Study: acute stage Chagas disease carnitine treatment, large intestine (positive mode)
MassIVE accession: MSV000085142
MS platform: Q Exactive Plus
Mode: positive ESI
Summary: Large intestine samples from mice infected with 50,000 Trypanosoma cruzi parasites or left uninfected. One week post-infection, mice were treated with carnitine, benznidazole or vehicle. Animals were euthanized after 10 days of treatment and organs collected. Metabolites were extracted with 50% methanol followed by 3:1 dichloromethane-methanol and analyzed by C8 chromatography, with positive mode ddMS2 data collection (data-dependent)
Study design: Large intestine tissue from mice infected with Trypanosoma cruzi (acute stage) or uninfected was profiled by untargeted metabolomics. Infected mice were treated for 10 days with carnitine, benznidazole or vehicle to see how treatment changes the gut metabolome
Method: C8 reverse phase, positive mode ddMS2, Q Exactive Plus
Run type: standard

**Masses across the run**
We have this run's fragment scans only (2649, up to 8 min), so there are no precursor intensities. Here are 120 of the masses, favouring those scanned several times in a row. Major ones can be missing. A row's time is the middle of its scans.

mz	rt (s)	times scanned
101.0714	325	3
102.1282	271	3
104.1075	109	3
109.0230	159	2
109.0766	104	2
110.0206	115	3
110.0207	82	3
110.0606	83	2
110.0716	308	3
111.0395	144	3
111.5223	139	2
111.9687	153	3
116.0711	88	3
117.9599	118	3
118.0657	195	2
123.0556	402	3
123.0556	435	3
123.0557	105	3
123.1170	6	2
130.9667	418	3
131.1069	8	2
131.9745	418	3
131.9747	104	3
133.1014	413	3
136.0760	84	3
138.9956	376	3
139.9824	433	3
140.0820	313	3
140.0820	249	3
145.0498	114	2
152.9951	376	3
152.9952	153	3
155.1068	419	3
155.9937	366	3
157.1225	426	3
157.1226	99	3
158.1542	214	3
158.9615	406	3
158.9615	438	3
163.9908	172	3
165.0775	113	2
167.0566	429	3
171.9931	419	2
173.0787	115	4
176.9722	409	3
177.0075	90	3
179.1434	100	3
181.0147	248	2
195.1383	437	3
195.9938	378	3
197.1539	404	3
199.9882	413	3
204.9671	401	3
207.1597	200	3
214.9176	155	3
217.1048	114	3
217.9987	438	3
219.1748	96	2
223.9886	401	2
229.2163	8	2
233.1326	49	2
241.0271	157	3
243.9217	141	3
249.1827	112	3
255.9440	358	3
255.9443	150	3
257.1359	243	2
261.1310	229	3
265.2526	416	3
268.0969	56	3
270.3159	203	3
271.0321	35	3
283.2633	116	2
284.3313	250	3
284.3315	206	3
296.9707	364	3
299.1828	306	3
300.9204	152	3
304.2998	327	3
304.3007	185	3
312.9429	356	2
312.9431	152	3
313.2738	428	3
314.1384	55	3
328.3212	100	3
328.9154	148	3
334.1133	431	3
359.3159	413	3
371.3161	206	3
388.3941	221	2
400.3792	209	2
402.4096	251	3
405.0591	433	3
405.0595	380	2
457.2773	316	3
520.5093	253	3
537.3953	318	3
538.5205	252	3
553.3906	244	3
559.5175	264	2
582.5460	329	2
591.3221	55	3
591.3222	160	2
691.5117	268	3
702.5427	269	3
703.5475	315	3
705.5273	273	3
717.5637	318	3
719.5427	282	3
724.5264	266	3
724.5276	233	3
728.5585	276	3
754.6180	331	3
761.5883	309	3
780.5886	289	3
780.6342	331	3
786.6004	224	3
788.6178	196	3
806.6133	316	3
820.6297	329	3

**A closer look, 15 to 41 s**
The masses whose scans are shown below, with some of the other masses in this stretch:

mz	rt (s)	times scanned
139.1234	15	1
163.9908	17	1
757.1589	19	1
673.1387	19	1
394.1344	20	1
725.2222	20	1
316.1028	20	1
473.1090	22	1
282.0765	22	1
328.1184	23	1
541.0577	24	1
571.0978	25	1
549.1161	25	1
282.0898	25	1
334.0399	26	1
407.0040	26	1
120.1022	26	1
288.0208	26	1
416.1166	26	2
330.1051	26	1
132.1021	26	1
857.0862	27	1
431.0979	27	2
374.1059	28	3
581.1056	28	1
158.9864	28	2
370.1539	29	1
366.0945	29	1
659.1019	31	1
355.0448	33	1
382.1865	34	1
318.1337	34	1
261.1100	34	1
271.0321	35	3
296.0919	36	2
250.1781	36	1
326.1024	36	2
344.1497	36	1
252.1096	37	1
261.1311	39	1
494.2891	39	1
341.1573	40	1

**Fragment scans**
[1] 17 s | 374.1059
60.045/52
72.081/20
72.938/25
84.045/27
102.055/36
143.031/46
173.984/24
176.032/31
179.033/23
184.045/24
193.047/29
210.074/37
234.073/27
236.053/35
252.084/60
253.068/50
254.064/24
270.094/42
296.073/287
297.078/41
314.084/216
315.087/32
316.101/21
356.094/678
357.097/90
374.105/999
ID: Composition C13H21NNaO10+; not identified further. Likely class: Organooxygen compounds.
Peak formulas, by exact mass:
  60.045: C2H6NO+
  84.045: C4H6NO+
  102.055: C4H8NO2+
  143.031: C4H8NaO4+
  176.032: C7H7NNaO3+
  193.047: C8H10NaO4+
  210.074: C8H13NNaO4+
  236.053: C9H11NNaO5+
  252.084: C10H15NNaO5+
  253.068: C10H14NaO6+
  270.094: C10H17NNaO6+
  296.073: C11H15NNaO7+ loss of C2H6O3
  314.084: C11H17NNaO8+ loss of C2H4O2
  356.094: C13H19NNaO9+ loss of H2O
  374.105: precursor

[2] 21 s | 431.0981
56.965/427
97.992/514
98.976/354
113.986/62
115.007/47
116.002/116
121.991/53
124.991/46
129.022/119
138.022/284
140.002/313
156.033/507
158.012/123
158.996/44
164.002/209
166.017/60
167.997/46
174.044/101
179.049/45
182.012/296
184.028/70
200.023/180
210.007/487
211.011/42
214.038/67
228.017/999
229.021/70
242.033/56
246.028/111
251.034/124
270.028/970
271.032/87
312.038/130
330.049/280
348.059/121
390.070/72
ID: Probably not a sample metabolite as such: calcium adduct ion, CaC15H23N2O10+.

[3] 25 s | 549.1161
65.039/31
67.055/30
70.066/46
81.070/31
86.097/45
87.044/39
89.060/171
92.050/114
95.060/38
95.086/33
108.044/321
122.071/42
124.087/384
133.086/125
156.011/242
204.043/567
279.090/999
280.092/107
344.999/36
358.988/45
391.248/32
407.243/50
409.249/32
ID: Low-mass fragments fit 124.087 C6H10N3+, 108.044 C6H6NO+, 92.050 C6H6N+, 89.060 C4H9O2+. Often a marker: 89.060 (polyethylene glycol unit); isomers are possible.

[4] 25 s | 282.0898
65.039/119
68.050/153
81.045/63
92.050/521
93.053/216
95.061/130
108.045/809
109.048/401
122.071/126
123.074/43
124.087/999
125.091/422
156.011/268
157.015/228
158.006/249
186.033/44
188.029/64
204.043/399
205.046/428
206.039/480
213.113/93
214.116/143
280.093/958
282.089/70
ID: Neutral losses: C6H6 to 204.043. Low-mass fragments fit 124.087 C6H10N3+, 122.071 C6H8N3+, 108.045 C6H6NO+, 95.061 C5H7N2+, 92.050 C6H6N+, 81.045 C4H5N2+, 68.050 C4H6N+, 65.039 C5H5+.

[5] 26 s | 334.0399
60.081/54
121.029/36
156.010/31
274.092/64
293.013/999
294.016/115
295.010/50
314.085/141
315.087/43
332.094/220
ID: Formula candidates: C17H14Cl2NO2+ 0.21. Low-mass fragments fit 60.081 C3H10N+.

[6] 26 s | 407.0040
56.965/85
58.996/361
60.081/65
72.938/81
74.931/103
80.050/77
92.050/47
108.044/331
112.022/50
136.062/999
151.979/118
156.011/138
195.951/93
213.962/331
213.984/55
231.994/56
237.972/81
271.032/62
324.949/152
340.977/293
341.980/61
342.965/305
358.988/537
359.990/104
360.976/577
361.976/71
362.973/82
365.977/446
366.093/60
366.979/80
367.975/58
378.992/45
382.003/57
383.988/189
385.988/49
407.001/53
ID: Reads as inorganic or metal-containing ion.

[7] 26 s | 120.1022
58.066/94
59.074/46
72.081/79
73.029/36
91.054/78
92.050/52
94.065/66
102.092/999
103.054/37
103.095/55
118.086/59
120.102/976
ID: Composition C5H14NO2+; not identified further.
Chance of each structure for C5H13NO2 [M+H]+:
  1-hydroxy-2-(trimethylazaniumyl)ethanolate, C[N+](C)(C)CC([O-])O: 47%
  none of these: 53%
Peak formulas, by exact mass:
  58.066: C3H8N+ loss of C2H6O2
  72.081: C4H10N+ loss of CH4O2
  102.092: C5H12NO+ loss of H2O
  120.102: precursor

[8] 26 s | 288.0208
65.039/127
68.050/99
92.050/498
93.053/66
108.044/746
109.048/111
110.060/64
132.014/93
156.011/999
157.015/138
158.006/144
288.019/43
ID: [M+H]+ of C10H10ClN3O3S; a weak lead is Cc1onc(NS(=O)(=O)c2ccc(N)cc2)c1Cl or something close to it.
Chance of each structure for C10H10ClN3O3S [M+H]+:
  Cc1onc(NS(=O)(=O)c2ccc(N)cc2)c1Cl: 39%
  none of these: 61%
Peak formulas, by exact mass:
  65.039: C5H5+
  68.050: C4H6N+
  92.050: C6H6N+
  108.044: C6H6NO+
  110.060: C6H8NO+
  156.011: C6H6NO2S+
  288.019: precursor

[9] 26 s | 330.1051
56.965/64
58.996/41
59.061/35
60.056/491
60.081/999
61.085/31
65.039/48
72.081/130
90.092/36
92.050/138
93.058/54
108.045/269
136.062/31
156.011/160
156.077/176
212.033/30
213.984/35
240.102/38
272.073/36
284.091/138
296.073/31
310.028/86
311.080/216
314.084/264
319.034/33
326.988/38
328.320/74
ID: Low-mass fragments fit 156.077 C6H10N3O2+, 108.045 C6H6NO+, 92.050 C6H6N+, 72.081 C4H10N+, 60.081 C3H10N+.

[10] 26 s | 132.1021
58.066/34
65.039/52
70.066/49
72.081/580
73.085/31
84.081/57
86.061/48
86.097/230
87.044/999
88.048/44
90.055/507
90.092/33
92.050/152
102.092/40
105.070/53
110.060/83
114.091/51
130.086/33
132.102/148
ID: Ion C6H14NO2+, likely [M+H]+ of C6H13NO2; structure open.
Peak formulas, by exact mass:
  65.039: C5H5+
  70.066: C4H8N+ loss of C2H6O2
  72.081: C4H10N+ loss of C2H4O2
  84.081: C5H10N+ loss of CH4O2
  86.061: C4H8NO+ loss of C2H6O
  86.097: C5H12N+ loss of CH2O2
  87.044: C4H7O2+ loss of C2H7N
  90.055: C3H8NO2+ loss of C3H6
  114.091: C6H12NO+ loss of H2O
  132.102: precursor

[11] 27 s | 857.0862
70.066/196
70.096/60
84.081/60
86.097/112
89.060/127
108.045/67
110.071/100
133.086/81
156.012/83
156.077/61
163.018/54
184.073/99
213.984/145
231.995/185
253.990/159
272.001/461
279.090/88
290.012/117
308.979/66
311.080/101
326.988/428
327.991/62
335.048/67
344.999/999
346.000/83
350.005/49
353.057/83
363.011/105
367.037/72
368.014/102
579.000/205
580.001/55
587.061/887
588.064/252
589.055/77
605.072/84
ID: Low-mass fragments fit 156.077 C6H10N3O2+, 133.086 C6H13O3+, 110.071 C5H8N3+, 108.045 C6H6NO+, 89.060 C4H9O2+, 86.097 C5H12N+, 84.081 C5H10N+, 70.066 C4H8N+. Often a marker: 70.066 (proline immonium); isomers are possible.

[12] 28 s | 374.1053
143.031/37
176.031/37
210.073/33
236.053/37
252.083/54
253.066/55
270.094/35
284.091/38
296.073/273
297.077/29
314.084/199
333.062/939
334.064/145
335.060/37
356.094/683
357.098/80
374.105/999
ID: Composition C13H21NNaO10+; not identified further. A better scan would help confirm this.

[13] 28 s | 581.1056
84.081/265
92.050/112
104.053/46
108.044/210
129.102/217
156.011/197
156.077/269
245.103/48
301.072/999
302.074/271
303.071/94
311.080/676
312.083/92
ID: Low-mass fragments fit 156.077 C6H10N3O2+, 108.044 C6H6NO+, 92.050 C6H6N+, 84.081 C5H10N+. Often a marker: 84.081 (lysine or pipecolate immonium); isomers are possible.

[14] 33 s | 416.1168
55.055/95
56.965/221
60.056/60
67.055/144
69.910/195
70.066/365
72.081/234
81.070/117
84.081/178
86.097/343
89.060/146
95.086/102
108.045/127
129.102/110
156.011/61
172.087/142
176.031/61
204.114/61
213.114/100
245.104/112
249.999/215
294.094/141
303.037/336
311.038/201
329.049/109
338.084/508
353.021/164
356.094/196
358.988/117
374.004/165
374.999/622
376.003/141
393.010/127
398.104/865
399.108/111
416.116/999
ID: Ion formula probably C15H23NNaO11+. Another ion of the same compound would help confirm this.

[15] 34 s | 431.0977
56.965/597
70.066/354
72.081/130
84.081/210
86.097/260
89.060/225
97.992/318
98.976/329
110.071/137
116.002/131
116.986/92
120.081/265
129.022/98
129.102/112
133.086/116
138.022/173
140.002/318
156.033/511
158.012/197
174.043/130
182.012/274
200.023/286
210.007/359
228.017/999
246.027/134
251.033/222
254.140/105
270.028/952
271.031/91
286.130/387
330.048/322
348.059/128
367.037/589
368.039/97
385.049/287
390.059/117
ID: Probably not a sample metabolite as such: calcium adduct ion, CaC15H23N2O10+.

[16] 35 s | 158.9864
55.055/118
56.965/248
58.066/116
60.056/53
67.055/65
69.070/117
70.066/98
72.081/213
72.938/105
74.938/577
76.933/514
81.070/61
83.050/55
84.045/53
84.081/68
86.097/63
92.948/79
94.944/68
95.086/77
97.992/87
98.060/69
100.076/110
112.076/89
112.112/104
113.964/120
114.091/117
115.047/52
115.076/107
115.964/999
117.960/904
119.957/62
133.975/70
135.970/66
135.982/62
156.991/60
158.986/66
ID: Reads as inorganic or metal-containing ion.

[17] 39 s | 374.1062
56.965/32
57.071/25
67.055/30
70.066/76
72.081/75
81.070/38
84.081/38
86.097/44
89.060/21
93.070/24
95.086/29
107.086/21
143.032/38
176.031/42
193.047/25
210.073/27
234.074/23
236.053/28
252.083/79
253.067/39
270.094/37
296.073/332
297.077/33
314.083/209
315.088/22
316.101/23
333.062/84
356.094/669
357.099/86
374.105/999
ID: Ion C13H21NNaO10+, likely [M+Na]+ of C13H21NO10; structure open.
Chance of each structure for C13H21NO10 [M+Na]+:
  N-Acetyl-9-O-acetylneuraminic acid, CC(=O)NC1C(O)CC(O)(C(=O)O)OC1C(O)C(O)COC(C)=O: 21%
  CC(=O)NC1C(OC(C)=O)CC(O)(C(=O)O)OC1C(O)C(O)CO: 18%
  7-O-Acetyl-N-acetylneuraminic acid, CC(=O)NC1C(O)CC(O)(C(=O)O)OC1C(OC(C)=O)C(O)CO: 11%
  CC(=O)N(C(C)=O)C1C(O)CC(O)(C(=O)O)OC1C(O)C(O)CO: 4%
  none of these: 46%
Peak formulas, by exact mass:
  67.055: C5H7+
  70.066: C4H8N+
  72.081: C4H10N+
  81.070: C6H9+
  84.081: C5H10N+
  86.097: C5H12N+
  95.086: C7H11+
  143.032: C4H8NaO4+
  176.031: C7H7NNaO3+
  210.073: C8H13NNaO4+
  236.053: C9H11NNaO5+
  252.083: C10H15NNaO5+
  356.094: C13H19NNaO9+ loss of H2O
  374.105: precursor

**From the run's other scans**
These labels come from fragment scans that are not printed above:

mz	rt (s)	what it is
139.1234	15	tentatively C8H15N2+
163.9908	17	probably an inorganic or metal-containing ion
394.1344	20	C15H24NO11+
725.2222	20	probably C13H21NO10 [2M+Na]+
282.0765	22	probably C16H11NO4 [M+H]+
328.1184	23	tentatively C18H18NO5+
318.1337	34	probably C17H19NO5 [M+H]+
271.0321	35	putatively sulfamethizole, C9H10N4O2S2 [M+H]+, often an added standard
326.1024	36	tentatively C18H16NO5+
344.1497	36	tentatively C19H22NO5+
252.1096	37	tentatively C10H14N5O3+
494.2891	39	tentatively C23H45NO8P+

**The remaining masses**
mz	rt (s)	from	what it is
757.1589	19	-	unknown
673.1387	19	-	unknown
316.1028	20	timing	probably [M+H-2H2O]+ of the molecule that gives 725.2222 (C13H21NO10)
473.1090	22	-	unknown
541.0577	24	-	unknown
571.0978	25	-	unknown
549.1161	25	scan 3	unknown
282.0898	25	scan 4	unknown
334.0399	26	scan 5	unknown
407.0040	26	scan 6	probably an inorganic or metal-containing ion
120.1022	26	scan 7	C5H14NO2+
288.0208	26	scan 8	tentatively Cc1onc(NS(=O)(=O)c2ccc(N)cc2)c1Cl or an isomer, C10H10ClN3O3S [M+H]+, often an added standard
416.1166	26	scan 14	tentatively C15H23NNaO11+
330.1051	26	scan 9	unknown
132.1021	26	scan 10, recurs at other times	probably C6H13NO2 [M+H]+ (perhaps background, or a peak's tail)
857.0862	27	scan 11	unknown
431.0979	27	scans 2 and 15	probably a calcium adduct ion
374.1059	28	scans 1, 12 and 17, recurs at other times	probably C13H21NO10 [M+Na]+ (perhaps background, or a peak's tail)
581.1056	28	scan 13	unknown
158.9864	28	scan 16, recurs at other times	probably an inorganic or metal-containing ion (perhaps background, or a peak's tail)
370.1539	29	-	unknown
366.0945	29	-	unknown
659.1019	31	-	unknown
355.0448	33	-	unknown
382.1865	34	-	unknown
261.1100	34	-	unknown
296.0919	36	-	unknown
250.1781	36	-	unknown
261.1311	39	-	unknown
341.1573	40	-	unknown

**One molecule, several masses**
- At 20 s, 2 masses probably come from one molecule, C13H21NO10: 725.2222 [2M+Na]+ and 316.1028 [M+H-2H2O]+.